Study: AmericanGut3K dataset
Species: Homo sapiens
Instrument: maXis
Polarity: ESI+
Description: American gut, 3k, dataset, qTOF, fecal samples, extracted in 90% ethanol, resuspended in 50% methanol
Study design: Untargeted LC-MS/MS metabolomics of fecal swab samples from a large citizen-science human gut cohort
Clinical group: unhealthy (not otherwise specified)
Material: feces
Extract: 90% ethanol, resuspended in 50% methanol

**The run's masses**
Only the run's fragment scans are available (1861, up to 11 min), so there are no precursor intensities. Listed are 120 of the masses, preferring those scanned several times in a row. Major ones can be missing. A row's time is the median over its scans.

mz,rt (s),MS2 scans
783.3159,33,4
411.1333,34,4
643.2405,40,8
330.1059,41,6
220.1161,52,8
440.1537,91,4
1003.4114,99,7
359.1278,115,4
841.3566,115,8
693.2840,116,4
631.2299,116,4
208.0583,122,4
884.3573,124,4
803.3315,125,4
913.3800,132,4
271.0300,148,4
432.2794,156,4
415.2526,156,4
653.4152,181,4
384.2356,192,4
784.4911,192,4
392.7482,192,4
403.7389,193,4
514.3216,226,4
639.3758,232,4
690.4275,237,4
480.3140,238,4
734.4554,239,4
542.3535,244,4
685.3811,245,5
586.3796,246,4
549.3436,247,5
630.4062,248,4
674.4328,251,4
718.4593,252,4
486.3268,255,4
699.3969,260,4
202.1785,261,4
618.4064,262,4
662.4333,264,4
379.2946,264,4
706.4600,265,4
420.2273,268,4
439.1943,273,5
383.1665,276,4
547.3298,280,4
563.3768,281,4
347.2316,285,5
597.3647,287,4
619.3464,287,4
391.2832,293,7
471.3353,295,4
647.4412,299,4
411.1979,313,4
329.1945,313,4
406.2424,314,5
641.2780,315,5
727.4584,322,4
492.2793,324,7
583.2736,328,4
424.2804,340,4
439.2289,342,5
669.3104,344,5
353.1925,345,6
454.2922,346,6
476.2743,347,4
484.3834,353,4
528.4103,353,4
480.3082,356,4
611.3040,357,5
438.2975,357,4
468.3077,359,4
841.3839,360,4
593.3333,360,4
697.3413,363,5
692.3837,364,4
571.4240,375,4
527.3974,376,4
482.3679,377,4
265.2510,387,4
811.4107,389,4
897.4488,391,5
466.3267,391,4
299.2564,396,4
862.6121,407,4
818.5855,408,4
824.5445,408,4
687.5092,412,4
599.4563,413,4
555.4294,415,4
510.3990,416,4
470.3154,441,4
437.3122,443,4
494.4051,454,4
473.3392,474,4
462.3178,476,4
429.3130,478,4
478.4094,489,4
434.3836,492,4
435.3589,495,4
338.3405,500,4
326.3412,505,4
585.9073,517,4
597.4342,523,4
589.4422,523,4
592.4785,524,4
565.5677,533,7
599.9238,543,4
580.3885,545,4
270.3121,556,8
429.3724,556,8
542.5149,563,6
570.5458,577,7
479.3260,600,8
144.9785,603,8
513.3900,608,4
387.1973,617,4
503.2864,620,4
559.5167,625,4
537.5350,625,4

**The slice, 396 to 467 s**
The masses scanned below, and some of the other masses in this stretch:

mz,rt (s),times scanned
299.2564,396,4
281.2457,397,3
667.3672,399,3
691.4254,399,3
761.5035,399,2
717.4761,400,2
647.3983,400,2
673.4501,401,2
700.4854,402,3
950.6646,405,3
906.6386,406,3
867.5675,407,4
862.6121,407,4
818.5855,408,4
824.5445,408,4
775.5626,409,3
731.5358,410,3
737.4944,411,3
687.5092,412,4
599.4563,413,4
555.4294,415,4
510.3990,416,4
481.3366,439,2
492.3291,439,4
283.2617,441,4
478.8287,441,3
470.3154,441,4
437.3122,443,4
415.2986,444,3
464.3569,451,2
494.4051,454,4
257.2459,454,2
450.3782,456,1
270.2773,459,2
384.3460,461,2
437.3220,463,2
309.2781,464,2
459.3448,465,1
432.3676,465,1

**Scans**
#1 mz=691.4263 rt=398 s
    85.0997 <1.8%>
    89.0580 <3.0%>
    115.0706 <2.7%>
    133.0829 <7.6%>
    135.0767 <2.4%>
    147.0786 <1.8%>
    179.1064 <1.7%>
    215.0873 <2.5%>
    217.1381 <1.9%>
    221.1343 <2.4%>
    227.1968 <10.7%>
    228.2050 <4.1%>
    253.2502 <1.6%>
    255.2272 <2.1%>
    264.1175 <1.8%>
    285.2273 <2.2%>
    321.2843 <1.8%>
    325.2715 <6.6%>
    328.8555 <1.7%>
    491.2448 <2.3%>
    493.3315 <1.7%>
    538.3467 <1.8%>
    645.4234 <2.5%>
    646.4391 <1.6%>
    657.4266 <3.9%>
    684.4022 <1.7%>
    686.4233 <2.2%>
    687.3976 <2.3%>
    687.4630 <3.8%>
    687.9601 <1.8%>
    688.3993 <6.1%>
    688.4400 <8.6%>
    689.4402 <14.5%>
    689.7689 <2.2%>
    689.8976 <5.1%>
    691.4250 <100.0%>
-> Tentative composition C33H64NaO13+. Another ion of the same compound would help confirm this.

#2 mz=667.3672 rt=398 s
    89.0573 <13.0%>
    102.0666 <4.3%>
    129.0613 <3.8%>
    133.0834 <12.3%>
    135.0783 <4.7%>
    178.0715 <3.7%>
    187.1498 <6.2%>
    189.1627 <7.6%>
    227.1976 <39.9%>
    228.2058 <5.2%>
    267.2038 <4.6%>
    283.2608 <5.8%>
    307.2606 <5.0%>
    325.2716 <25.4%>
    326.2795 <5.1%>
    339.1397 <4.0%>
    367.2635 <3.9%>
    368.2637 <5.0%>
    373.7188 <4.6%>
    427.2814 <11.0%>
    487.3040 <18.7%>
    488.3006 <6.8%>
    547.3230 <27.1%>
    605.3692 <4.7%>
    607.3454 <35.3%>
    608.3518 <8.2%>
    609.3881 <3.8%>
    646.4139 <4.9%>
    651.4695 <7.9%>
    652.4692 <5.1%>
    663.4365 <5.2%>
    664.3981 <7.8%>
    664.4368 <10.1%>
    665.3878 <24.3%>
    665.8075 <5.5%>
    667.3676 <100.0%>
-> Neutral losses: C2H4O2 to 607.3454, C6H12O6 to 487.3040.

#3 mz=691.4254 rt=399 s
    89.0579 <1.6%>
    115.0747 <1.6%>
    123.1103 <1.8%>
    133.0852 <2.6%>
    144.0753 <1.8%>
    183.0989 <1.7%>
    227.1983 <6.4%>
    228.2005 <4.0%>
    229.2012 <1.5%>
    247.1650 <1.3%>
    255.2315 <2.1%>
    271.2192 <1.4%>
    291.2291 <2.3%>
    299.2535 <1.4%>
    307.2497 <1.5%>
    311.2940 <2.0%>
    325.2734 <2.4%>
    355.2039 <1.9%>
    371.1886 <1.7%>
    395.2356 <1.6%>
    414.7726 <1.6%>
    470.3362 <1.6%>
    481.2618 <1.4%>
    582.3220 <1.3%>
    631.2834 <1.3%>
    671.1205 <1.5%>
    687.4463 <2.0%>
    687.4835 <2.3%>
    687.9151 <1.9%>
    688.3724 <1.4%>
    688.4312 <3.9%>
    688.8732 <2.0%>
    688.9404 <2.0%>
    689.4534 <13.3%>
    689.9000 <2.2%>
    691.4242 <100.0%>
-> Tentative composition C33H64NaO13+. Another ion of the same compound would help confirm this.

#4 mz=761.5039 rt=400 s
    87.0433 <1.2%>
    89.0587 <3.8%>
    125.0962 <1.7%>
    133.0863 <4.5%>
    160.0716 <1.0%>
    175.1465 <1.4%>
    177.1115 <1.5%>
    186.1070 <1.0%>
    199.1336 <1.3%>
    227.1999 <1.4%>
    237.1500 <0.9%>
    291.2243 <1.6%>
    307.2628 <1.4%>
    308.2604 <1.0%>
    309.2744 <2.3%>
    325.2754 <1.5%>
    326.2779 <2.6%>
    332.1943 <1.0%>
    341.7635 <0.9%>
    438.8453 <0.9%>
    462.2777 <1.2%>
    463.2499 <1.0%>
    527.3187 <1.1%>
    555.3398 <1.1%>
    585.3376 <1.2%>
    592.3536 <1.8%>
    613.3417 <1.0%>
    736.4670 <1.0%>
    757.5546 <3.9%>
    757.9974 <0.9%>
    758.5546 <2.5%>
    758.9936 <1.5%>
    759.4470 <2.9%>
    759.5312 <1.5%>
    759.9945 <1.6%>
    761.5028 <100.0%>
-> Tentative composition C40H73O13+. This scan alone may not settle the call.

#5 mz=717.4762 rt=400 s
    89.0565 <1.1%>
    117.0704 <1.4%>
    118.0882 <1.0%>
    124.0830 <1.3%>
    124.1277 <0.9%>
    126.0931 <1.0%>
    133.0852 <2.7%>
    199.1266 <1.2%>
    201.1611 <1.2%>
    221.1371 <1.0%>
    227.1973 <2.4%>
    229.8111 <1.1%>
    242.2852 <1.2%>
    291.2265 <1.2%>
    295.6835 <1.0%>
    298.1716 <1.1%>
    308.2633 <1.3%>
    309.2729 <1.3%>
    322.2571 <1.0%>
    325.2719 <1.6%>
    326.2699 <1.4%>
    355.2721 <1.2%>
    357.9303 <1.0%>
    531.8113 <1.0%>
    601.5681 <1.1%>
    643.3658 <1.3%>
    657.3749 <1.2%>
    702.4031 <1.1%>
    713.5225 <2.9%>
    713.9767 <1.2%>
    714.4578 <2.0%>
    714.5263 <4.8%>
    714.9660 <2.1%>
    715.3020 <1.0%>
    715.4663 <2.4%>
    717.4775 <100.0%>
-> Tentative composition C38H69O12+. This scan alone may not settle the call.

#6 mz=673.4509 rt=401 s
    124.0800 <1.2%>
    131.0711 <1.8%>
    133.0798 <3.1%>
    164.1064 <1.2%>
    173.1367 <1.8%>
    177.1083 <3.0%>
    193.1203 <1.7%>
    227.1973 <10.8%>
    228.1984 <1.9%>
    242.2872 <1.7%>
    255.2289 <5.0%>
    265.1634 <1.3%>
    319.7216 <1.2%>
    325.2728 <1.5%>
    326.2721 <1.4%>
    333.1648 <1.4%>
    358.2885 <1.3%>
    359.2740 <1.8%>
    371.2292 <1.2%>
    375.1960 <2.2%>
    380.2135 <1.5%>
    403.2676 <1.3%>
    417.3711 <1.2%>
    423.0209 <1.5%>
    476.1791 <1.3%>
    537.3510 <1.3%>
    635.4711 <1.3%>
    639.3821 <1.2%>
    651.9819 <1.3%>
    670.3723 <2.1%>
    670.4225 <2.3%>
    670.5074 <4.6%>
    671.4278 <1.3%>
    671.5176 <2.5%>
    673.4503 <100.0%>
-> Tentative composition C36H65O11+. This scan alone may not settle the call.

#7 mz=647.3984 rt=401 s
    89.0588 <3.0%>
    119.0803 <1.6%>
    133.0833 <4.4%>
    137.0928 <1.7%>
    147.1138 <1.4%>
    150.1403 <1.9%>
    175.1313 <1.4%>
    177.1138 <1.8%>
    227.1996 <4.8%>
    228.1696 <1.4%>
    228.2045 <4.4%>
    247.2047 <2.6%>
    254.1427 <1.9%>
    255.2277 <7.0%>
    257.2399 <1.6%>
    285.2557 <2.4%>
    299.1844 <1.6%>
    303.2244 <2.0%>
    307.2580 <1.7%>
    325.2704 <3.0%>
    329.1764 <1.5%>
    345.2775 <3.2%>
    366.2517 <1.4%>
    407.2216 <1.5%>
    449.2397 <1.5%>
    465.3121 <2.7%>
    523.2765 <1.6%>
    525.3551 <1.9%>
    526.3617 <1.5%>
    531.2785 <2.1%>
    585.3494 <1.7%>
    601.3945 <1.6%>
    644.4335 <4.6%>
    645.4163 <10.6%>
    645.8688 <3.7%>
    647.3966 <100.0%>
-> Neutral losses: CH2O2 to 601.3945. Fragments with one fitting formula: 119.0803 C4H11N2O2+, 89.0588 C4H9O2+. Commonly read as 89.0588 (polyethylene glycol unit), though other structures fit.

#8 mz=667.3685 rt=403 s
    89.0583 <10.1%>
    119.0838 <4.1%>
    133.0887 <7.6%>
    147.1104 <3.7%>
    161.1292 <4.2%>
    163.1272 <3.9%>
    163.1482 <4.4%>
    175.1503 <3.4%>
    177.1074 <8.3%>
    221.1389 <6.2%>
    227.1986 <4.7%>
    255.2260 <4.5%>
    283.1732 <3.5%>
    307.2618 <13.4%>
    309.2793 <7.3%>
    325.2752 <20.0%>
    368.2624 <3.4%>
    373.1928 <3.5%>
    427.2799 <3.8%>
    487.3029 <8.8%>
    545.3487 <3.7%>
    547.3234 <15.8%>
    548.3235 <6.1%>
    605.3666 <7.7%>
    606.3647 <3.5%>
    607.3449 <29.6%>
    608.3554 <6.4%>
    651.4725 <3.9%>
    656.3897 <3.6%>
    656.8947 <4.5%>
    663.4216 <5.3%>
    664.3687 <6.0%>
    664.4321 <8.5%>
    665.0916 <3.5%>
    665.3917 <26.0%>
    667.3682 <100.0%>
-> Neutral losses: C2H4O2 to 607.3449, C6H12O6 to 487.3029. Fragments with one fitting formula: 163.1482 C12H19+.

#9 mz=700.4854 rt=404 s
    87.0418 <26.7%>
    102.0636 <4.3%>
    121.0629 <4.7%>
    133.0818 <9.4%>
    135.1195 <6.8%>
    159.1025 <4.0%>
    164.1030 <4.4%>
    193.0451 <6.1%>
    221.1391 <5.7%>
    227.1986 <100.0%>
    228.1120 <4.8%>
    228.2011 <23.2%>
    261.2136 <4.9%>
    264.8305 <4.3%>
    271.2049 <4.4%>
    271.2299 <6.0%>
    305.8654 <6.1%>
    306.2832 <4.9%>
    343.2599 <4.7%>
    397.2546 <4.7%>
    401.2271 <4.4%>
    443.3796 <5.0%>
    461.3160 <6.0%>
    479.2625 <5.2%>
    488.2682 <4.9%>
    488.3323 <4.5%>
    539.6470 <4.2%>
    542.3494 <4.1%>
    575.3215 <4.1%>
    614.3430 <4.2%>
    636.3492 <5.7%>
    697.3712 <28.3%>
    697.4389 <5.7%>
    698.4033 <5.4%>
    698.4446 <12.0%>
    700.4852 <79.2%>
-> [M+NH4]+ of C34H66O13; a weak lead is CCCCCCCCCCCC(=O)OCCOCCOCCOCCOCCOCCOCCOCCOCCOCCOC(C)=O or something close to it. This scan alone may not settle the call.
Peaks:
221.1391 C10H21O5+
227.1986 C14H27O2+
271.2049 C19H27O+
488.2682 C20H42NO12+
542.3494 C25H52NO11+ (loss of C9H18O2)
700.4852 C34H70NO13+ (precursor)

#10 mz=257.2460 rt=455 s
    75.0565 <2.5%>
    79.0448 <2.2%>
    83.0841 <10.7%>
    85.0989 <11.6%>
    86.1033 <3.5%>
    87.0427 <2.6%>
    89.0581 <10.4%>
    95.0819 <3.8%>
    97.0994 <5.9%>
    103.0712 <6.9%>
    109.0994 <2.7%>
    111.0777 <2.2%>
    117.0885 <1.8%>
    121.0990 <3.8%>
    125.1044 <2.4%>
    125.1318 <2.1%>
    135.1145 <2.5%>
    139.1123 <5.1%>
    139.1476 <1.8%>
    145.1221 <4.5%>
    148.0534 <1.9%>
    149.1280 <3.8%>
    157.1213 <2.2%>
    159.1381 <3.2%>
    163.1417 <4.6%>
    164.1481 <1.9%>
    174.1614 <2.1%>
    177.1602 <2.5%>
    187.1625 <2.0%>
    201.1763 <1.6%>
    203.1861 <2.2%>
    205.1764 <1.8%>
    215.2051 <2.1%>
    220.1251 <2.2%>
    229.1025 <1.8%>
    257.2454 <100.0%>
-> Tentative composition C16H33O2+. This scan alone may not settle the call.

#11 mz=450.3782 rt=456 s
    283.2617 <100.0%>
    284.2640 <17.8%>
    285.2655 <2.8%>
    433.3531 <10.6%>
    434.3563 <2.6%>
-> Ion formula C24H52NO6+; adduct and structure open. Some main peaks are unassigned, so the spectrum may be mixed.

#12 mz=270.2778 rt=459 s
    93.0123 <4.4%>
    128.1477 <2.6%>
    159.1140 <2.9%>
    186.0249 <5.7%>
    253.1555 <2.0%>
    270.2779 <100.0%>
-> Tentative composition C17H36NO+. This scan alone may not settle the call.

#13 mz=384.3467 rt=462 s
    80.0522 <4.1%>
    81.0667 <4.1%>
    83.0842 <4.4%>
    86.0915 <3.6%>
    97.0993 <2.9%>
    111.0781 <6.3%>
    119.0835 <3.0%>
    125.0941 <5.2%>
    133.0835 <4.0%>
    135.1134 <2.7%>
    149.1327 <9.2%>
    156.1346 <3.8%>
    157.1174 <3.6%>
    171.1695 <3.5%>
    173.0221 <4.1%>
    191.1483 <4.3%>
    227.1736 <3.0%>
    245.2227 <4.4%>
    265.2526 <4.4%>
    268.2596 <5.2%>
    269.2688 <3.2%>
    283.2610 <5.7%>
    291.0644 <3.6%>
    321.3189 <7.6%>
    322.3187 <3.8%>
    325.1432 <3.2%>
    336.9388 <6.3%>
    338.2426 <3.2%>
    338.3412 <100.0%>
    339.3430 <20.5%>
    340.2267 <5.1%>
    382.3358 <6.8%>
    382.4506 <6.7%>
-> Likely formula C23H45NO3 ([M+H]+, ion C23H46NO3+).
Candidates for C23H45NO3 [M+H]+, with the chance of each:
2-amino-8-oxotricosanoic acid, CCCCCCCCCCCCCCCC(=O)CCCCCC(N)C(=O)O, p=14%
something else, p=86%
Peaks:
149.1327 C11H17+
265.2526 C18H33O+ (loss of C5H13NO2)
283.2610 C18H35O2+ (loss of C5H11NO)
338.3412 C22H44NO+ (loss of CH2O2)

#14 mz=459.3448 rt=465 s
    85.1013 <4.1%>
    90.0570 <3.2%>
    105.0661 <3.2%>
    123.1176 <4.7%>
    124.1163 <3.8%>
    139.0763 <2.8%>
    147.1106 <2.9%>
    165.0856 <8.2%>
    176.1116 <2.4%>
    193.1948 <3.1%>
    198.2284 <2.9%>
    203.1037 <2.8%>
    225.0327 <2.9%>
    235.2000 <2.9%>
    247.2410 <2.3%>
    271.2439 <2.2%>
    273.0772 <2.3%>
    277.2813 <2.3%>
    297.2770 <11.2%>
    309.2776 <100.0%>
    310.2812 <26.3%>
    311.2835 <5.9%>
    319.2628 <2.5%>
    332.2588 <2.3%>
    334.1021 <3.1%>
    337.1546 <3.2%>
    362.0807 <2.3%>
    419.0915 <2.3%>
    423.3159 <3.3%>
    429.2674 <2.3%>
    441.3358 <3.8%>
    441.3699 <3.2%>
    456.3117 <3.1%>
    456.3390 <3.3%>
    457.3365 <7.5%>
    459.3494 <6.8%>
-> Ion formula C29H47O4+; adduct and structure open. This scan alone may not settle the call.
Peaks:
85.1013 C6H13+
123.1176 C9H15+
297.2770 C19H37O2+ (loss of C10H10O2)
309.2776 C20H37O2+ (loss of C9H10O2)
459.3494 C29H47O4+ (precursor)

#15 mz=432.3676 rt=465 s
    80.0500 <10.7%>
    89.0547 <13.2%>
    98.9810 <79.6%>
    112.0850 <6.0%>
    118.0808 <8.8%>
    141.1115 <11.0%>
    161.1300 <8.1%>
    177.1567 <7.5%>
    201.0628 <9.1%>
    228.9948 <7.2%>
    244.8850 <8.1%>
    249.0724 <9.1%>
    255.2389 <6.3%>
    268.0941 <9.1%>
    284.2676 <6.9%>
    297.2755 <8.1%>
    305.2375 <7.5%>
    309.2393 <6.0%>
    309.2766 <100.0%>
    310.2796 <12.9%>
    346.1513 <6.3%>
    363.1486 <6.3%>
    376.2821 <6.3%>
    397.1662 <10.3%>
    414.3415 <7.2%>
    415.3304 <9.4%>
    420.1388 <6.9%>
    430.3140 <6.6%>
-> Tentative composition C24H50NO5+. Some main peaks are unassigned, so the spectrum may be mixed.

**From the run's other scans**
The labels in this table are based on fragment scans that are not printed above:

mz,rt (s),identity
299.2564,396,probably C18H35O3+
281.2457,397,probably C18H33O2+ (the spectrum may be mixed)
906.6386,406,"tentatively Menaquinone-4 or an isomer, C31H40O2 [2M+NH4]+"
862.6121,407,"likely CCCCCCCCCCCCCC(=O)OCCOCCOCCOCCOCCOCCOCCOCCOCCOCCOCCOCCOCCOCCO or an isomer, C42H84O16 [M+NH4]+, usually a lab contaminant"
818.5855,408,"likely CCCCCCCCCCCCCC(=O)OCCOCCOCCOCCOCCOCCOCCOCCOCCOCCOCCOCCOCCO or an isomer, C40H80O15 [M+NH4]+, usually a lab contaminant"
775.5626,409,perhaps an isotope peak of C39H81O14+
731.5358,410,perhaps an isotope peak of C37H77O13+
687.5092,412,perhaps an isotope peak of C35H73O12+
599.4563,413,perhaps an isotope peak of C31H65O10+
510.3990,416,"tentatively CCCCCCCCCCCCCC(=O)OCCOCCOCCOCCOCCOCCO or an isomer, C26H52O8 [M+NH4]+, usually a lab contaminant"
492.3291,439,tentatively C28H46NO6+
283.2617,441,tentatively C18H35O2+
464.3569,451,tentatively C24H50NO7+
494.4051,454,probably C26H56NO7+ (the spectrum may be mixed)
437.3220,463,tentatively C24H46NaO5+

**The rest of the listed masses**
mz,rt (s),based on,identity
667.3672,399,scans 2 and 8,unlabelled
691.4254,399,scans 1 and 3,tentatively C33H64NaO13+
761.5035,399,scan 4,tentatively C40H73O13+
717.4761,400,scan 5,tentatively C38H69O12+
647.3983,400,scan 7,unlabelled
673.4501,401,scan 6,tentatively C36H65O11+
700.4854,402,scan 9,"tentatively CCCCCCCCCCCC(=O)OCCOCCOCCOCCOCCOCCOCCOCCOCCOCCOC(C)=O or an isomer, C34H66O13 [M+NH4]+, usually a lab contaminant"
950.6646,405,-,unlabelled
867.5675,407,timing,"probably [M+Na]+ of the molecule that gives 862.6121 (C42H84O16), usually a lab contaminant"
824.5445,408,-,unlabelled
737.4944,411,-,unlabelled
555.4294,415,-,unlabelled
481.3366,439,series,"probably a PEG-type polymer or detergent, one of a series with steps of C2H4O"
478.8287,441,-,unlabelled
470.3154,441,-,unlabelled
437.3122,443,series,"probably a PEG-type polymer or detergent, one of a series with steps of C2H4O"
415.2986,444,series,"probably a PEG-type polymer or detergent, one of a series with steps of C2H4O"
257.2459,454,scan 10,tentatively C16H33O2+
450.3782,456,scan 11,probably C24H52NO6+ (the spectrum may be mixed)
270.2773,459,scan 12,tentatively C17H36NO+
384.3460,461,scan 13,probably C23H45NO3 [M+H]+
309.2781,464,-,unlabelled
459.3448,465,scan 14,probably C29H47O4+
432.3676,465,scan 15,tentatively C24H50NO5+ (the spectrum may be mixed)

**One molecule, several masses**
- At 407 s, 2 masses probably come from one molecule, likely CCCCCCCCCCCCCC(=O)OCCOCCOCCOCCOCCOCCOCCOCCOCCOCCOCCOCCOCCOCCO or an isomer (C42H84O16), usually a lab contaminant: 862.6121 [M+NH4]+ and 867.5675 [M+Na]+.